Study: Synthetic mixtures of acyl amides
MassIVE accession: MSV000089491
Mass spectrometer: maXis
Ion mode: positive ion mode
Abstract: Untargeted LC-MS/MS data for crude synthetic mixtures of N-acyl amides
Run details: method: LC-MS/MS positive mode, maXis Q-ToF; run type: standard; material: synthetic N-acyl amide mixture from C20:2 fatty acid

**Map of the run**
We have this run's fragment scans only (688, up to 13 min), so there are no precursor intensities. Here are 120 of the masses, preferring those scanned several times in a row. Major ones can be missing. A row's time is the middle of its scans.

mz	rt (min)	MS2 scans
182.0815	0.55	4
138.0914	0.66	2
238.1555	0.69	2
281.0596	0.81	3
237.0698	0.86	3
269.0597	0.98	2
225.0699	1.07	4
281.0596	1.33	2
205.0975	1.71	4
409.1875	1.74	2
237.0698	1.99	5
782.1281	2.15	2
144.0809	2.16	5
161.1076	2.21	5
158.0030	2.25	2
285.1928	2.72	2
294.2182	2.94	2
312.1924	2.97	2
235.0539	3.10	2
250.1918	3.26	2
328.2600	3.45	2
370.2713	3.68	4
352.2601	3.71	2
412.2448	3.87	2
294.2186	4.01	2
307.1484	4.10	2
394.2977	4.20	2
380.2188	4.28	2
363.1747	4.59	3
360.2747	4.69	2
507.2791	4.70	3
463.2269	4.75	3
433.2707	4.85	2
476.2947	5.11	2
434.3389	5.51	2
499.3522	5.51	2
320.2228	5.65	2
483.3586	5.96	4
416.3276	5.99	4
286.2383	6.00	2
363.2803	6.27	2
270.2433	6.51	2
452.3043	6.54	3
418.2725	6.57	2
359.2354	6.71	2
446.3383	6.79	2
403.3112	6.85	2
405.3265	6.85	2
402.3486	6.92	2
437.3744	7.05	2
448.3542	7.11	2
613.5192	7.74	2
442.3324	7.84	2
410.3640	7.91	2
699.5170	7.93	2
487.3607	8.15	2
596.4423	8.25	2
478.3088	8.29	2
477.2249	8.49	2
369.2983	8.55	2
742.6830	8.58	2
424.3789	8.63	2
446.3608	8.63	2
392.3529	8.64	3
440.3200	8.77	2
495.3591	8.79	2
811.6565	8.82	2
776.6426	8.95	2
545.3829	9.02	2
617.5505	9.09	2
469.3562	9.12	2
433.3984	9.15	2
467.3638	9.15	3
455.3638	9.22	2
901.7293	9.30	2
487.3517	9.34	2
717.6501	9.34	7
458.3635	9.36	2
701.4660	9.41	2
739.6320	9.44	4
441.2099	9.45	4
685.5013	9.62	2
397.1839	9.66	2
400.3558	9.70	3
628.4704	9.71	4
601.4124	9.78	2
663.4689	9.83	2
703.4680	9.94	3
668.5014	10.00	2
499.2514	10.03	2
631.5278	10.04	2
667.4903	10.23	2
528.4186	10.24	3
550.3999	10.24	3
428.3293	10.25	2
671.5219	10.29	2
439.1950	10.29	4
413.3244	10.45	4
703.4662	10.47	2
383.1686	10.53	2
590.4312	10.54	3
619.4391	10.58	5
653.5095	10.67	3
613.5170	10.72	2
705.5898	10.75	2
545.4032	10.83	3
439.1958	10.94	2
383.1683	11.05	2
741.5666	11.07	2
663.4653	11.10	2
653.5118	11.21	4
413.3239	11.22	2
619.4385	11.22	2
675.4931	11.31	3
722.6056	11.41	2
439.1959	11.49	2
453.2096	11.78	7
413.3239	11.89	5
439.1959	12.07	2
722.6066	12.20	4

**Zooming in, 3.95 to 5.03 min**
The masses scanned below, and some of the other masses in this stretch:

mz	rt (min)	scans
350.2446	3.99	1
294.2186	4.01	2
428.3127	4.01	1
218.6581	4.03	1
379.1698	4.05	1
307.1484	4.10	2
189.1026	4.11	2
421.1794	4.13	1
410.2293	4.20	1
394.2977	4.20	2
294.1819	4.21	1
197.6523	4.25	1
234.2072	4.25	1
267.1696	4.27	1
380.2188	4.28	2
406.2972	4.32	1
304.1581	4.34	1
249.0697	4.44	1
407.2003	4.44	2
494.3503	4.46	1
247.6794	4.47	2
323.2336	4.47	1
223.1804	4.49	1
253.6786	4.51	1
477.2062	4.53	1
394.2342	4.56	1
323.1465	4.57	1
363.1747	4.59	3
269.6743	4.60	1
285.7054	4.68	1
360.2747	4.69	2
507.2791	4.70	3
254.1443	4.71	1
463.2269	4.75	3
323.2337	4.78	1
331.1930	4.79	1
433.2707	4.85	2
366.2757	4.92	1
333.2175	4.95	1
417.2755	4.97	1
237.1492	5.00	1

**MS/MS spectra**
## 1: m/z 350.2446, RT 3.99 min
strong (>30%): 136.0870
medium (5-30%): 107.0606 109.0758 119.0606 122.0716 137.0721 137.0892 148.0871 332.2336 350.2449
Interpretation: Level 4: C19H31N3O3 | [M+H]+.
Peak assignments: 107.0606: C6H7N2+; 109.0758: C6H9N2+; 119.0606: C7H7N2+; 122.0716: C6H8N3+; 136.0870: C7H10N3+; 148.0871: C8H10N3+; 332.2336: C19H30N3O2+ (loss of H2O); 350.2449: C19H32N3O3+ (precursor)

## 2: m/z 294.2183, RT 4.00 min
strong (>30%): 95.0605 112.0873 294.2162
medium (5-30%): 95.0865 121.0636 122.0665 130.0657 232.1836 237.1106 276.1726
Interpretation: Tentative formulas, best first: C16H28N3O2+ 0.38. By mass alone: 130.0657 C9H8N+, 112.0873 C5H10N3+, 95.0605 C5H7N2+. Possible markers: 130.0657 (indole methylene).

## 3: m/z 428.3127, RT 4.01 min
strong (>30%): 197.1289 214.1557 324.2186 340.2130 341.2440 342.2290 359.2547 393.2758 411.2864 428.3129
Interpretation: Ion C22H42N3O5+, likely [M+H]+ of C22H41N3O5; structure open.
Peak assignments: 197.1289: C10H17N2O2+; 214.1557: C10H20N3O2+; 340.2130: C18H30NO5+ (loss of C4H12N2); 341.2440: C18H33N2O4+ (loss of C4H9NO); 359.2547: C18H35N2O5+ (loss of C4H7N); 393.2758: C22H37N2O4+ (loss of H2O + NH3); 411.2864: C22H39N2O5+ (loss of NH3); 428.3129: C22H42N3O5+ (precursor)

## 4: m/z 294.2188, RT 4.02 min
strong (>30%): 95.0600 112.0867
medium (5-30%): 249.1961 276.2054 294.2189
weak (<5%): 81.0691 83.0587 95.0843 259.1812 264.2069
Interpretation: Tentative composition C16H28N3O2+.
Peak assignments: 81.0691: C6H9+; 95.0600: C5H7N2+; 112.0867: C5H10N3+; 249.1961: C15H25N2O+ (loss of CH3NO); 259.1812: C16H23N2O+ (loss of H2O + NH3); 264.2069: C15H26N3O+ (loss of CH2O); 294.2189: C16H28N3O2+ (precursor)

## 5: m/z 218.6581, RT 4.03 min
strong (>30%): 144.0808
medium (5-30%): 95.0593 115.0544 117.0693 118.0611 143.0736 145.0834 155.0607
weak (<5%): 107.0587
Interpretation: No annotation.

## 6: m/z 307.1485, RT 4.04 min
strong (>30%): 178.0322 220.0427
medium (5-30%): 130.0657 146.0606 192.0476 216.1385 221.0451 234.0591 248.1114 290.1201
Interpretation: Tentative formulas, best first: C16H23N2O2S+ 0.74. The first would be C16H22N2O2S as [M+H]+. Assuming C16H23N2O2S+: fragments: 290.1201 C16H20NO2S+, 248.1114 C14H18NOS+, 234.0591 C12H12NO2S+, 220.0427 C11H10NO2S+, 216.1385 C14H18NO+, 192.0476 C10H10NOS+, 178.0322 C9H8NOS+, 146.0606 C9H8NO+, 130.0657 C9H8N+.

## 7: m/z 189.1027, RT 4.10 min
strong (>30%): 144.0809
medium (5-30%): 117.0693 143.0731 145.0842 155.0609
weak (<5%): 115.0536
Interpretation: [M+H]+ of C11H12N2O; best candidate, uncertain: N-[2-(1H-indol-3-yl)ethyl]formamide, O=CNCCc1c[nH]c2ccccc12. Class: Indoles and derivatives.
Structure candidates for C11H12N2O [M+H]+, most likely first: N-[2-(1H-indol-3-yl)ethyl]formamide, O=CNCCc1c[nH]c2ccccc12, p=55%; N-[1-(1H-indol-3-yl)ethyl]formamide, CC(NC=O)c1c[nH]c2ccccc12, p=6%; none of these, p=39%
Peak assignments: 115.0536: C9H7+ (loss of C2H6N2O); 117.0693: C9H9+ (loss of C2H4N2O); 143.0731: C10H9N+•; 155.0609: C10H7N2+

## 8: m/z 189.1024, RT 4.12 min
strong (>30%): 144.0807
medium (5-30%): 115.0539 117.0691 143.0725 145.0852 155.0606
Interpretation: [M+H]+ of C11H12N2O; best candidate, uncertain: N-[2-(1H-indol-3-yl)ethyl]formamide, O=CNCCc1c[nH]c2ccccc12. Class: Indoles and derivatives.
Structure candidates for C11H12N2O [M+H]+, most likely first: N-[2-(1H-indol-3-yl)ethyl]formamide, O=CNCCc1c[nH]c2ccccc12, p=54%; N-[1-(1H-indol-3-yl)ethyl]formamide, CC(NC=O)c1c[nH]c2ccccc12, p=6%; none of these, p=40%
Peak assignments: 115.0539: C9H7+ (loss of C2H6N2O); 117.0691: C9H9+ (loss of C2H4N2O); 143.0725: C10H9N+•; 155.0606: C10H7N2+

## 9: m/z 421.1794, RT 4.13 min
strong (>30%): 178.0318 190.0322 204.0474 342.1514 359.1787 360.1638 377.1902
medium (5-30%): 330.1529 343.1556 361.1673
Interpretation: Tentative formulas, best first: C21H29N2O5S+ 0.24. Mass differences fit CO2 to 377.1902.

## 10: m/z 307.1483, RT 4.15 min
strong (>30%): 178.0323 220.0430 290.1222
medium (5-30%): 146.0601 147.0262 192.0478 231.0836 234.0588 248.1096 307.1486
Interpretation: Tentative formulas, best first: C10H24N2NaO7+ 0.09. Mass differences fit NH3 to 290.1222.

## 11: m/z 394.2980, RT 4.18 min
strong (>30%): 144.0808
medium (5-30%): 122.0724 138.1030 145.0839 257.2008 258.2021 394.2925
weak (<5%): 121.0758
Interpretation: By mass alone: 138.1030 C7H12N3+.

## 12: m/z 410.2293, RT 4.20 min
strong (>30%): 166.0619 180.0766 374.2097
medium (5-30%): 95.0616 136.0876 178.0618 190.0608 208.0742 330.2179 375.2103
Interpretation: Tentative composition C20H32N3O6+.
Peak assignments: 136.0876: C7H10N3+; 166.0619: C7H8N3O2+; 178.0618: C8H8N3O2+; 180.0766: C8H10N3O2+; 190.0608: C9H8N3O2+; 330.2179: C19H28N3O2+ (loss of CH4O4)

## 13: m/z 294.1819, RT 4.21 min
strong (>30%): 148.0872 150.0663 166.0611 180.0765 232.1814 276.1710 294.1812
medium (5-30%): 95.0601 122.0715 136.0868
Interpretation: Tentative composition C15H24N3O3+.
Peak assignments: 95.0601: C5H7N2+; 122.0715: C6H8N3+; 136.0868: C7H10N3+; 148.0872: C8H10N3+; 150.0663: C7H8N3O+; 166.0611: C7H8N3O2+; 180.0765: C8H10N3O2+; 232.1814: C14H22N3+ (loss of CH2O3); 276.1710: C15H22N3O2+ (loss of H2O); 294.1812: C15H24N3O3+ (precursor)

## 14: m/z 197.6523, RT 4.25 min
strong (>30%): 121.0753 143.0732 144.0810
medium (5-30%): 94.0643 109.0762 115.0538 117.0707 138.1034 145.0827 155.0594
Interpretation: Unknown.

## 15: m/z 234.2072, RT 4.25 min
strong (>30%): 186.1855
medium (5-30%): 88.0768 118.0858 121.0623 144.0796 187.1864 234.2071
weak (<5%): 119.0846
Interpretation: Tentative composition C12H28NO3+. The call may need more than this one scan.
Structure candidates for C12H27NO3 [M+H]+, most likely first: N,N-bis(2-hydroxyethyl)octan-1-amine oxide, CCCCCCCC[N+]([O-])(CCO)CCO, p=29%; none of these, p=71%
Peak assignments: 118.0858: C5H12NO2+; 186.1855: C11H24NO+ (loss of CH4O2); 234.2071: C12H28NO3+ (precursor)

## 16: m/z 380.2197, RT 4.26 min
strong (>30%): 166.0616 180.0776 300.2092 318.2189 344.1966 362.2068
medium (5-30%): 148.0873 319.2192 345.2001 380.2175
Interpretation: By mass alone: 148.0873 C8H10N3+.

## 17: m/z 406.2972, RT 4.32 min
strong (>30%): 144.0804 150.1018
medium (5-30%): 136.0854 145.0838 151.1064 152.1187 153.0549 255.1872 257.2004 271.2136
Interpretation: By mass alone: 153.0549 C8H9O3+, 152.1187 C8H14N3+.

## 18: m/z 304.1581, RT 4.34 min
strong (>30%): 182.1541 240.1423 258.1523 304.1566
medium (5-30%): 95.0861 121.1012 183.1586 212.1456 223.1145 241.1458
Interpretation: Ion C14H26NO4S+, likely [M+H]+ of C14H25NO4S; structure open. Class: Carboxylic acids and derivatives.
Structure candidates for C14H25NO4S [M+H]+, most likely first: O=C(O)CCCCCCCCCC1NC(C(=O)O)CS1 (in silico), p=15%; O=C(O)CCCCCCCC=CCNC(CS)C(=O)O (in silico), p=3%; none of these, p=82%
Peak assignments: 95.0861: C7H11+; 121.1012: C9H13+; 182.1541: C11H20NO+; 223.1145: C13H19OS+; 240.1423: C13H22NOS+ (loss of CH2O2 + H2O); 258.1523: C13H24NO2S+ (loss of CH2O2); 304.1566: C14H26NO4S+ (precursor)

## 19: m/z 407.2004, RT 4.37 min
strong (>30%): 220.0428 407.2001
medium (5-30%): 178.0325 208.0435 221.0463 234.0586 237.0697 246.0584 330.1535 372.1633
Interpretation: Tentative composition C21H31N2O4S+.
Peak assignments: 178.0325: C9H8NOS+; 208.0435: C10H10NO2S+; 220.0428: C11H10NO2S+; 234.0586: C12H12NO2S+; 237.0697: C11H13N2O2S+; 246.0584: C13H12NO2S+; 330.1535: C19H24NO2S+ (loss of C2H7NO2); 372.1633: C21H26NO3S+ (loss of H2O + NH3); 407.2001: C21H31N2O4S+ (precursor)

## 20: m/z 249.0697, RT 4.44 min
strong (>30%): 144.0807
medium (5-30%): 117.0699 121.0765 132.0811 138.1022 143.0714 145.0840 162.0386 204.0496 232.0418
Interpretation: Ion C12H13N2O2S+, likely [M+H]+ of C12H12N2O2S; structure open.
Peak assignments: 117.0699: C9H9+; 121.0765: C7H9N2+; 132.0811: C9H10N+

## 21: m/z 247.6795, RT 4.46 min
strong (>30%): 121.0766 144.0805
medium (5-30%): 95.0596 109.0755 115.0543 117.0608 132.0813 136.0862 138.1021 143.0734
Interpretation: Not annotated.

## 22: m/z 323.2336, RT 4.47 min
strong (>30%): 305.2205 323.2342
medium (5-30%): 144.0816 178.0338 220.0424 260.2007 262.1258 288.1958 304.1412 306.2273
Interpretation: Tentative composition C18H31N2O3+. Another ion of the same compound would help confirm this.

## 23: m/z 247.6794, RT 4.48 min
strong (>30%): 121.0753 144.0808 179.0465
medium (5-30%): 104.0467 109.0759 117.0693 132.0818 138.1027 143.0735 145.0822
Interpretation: Not annotated.

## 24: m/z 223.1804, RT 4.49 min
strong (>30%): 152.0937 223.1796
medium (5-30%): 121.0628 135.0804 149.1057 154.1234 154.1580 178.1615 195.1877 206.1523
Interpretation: By mass alone: 152.0937 C6H10N5+, 135.0804 C9H11O+.

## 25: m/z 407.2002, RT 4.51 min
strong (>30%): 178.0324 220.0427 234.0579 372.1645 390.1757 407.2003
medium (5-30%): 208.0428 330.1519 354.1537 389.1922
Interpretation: Tentative composition C21H31N2O4S+.
Peak assignments: 178.0324: C9H8NOS+; 208.0428: C10H10NO2S+; 220.0427: C11H10NO2S+; 234.0579: C12H12NO2S+; 330.1519: C19H24NO2S+ (loss of C2H7NO2); 354.1537: C21H24NO2S+ (loss of 2 H2O + NH3); 407.2003: C21H31N2O4S+ (precursor)

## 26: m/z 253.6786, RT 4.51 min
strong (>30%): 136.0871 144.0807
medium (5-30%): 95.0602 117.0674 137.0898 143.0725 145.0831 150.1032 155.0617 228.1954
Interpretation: Not annotated.

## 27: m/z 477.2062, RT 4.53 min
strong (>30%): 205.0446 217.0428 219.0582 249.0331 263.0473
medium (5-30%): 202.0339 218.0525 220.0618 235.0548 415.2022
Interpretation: No annotation.

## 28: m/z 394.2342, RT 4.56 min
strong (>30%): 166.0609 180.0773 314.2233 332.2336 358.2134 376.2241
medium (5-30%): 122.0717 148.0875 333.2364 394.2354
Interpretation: Ion C20H32N3O5+, likely [M+H]+ of C20H31N3O5; structure open.
Peak assignments: 122.0717: C6H8N3+; 148.0875: C8H10N3+; 166.0609: C7H8N3O2+; 180.0773: C8H10N3O2+; 314.2233: C19H28N3O+ (loss of CH4O4); 332.2336: C19H30N3O2+ (loss of CH2O3); 358.2134: C20H28N3O3+ (loss of 2 H2O); 376.2241: C20H30N3O4+ (loss of H2O); 394.2354: C20H32N3O5+ (precursor)

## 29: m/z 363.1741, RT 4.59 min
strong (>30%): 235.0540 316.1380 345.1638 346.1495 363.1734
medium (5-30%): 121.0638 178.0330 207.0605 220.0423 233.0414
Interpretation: Mass differences fit H2O to 345.1638.

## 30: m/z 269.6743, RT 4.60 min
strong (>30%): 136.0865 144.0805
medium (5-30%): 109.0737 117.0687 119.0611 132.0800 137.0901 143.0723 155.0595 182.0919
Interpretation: Not annotated.

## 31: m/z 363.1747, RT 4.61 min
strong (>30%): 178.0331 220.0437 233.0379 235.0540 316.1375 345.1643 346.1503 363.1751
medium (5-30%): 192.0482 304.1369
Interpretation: Mass differences fit H2O to 345.1643.

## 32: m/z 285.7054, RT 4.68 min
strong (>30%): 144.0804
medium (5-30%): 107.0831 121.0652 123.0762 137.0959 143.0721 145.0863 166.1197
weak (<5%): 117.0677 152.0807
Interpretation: Unassigned.

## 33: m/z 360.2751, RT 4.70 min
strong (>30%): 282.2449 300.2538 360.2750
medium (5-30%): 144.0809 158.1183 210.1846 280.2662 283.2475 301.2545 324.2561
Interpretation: Mass differences fit C2H4O2 to 300.2538.

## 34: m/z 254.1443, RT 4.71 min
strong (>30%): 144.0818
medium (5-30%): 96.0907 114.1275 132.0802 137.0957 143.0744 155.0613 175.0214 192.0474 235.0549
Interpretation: No confident match or formula.

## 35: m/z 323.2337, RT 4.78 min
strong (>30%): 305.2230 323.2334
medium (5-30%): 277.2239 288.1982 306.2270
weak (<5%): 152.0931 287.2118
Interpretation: Composition C18H31N2O3+; not identified further.
Peak assignments: 287.2118: C18H27N2O+ (loss of 2 H2O); 305.2230: C18H29N2O2+ (loss of H2O); 323.2334: C18H31N2O3+ (precursor)

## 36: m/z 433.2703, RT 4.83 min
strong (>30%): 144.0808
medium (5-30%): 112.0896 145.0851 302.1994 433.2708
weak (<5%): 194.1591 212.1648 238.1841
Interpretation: Tentative composition C24H37N2O5+. Another ion of the same compound would help confirm this.
Peak assignments: 212.1648: C12H22NO2+; 302.1994: C18H26N2O2+•; 433.2708: C24H37N2O5+ (precursor)

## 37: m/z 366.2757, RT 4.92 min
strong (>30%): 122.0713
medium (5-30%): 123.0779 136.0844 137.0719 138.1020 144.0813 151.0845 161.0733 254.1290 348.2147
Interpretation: Tentative composition C20H36N3O3+. Another ion of the same compound would help confirm this.
Peak assignments: 122.0713: C6H8N3+; 137.0719: C7H9N2O+; 138.1020: C7H12N3+

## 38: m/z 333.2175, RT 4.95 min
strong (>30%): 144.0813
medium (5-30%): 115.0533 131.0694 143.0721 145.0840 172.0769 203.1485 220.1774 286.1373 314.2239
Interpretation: Tentative composition C19H29N2O3+.
Peak assignments: 115.0533: C9H7+; 131.0694: C6H11O3+

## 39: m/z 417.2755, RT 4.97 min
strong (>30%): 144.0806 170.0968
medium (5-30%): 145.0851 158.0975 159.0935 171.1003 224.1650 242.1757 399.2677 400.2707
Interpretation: Tentative composition C24H37N2O4+.
Peak assignments: 170.0968: C12H12N+; 224.1650: C13H22NO2+; 242.1757: C13H24NO3+

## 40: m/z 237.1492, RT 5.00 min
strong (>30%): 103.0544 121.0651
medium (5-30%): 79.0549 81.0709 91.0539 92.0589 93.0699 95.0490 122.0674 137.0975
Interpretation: Ion C14H21O3+, likely [M+H]+ of C14H20O3; structure open. Class: Phenols.
Peak assignments: 79.0549: C6H7+; 81.0709: C6H9+; 91.0539: C7H7+; 93.0699: C7H9+; 95.0490: C6H7O+; 103.0544: C8H7+; 121.0651: C8H9O+

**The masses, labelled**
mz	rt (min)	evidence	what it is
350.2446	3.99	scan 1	probably C19H31N3O3 [M+H]+
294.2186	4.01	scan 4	tentatively C16H28N3O2+
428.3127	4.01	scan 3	probably C22H41N3O5 [M+H]+
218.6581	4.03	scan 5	unknown
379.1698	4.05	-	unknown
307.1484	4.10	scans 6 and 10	unknown
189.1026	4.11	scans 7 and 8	tentatively N-[2-(1H-indol-3-yl)ethyl]formamide, C11H12N2O [M+H]+
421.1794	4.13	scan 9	unknown
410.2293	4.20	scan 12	tentatively C20H32N3O6+
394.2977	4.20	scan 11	unknown
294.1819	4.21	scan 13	tentatively C15H24N3O3+
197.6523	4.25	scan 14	unknown
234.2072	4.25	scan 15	tentatively C12H28NO3+
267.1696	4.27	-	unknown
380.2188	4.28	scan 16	unknown
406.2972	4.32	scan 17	unknown
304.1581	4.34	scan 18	probably C14H25NO4S [M+H]+
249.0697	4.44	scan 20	probably C12H12N2O2S [M+H]+
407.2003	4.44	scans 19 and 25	tentatively C21H31N2O4S+
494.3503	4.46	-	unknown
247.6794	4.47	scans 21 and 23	unknown
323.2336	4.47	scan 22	tentatively C18H31N2O3+
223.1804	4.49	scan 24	unknown
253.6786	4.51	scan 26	unknown
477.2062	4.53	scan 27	unknown
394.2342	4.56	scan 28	probably C20H31N3O5 [M+H]+
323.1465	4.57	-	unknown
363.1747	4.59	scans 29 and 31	unknown
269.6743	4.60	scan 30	unknown
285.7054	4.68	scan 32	unknown
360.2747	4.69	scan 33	unknown
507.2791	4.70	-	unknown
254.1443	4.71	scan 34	unknown
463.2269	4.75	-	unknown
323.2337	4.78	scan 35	C18H31N2O3+
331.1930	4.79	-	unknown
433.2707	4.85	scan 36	tentatively C24H37N2O5+
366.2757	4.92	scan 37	tentatively C20H36N3O3+
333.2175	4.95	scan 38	tentatively C19H29N2O3+
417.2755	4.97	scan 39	tentatively C24H37N2O4+
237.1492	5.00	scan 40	probably C14H20O3 [M+H]+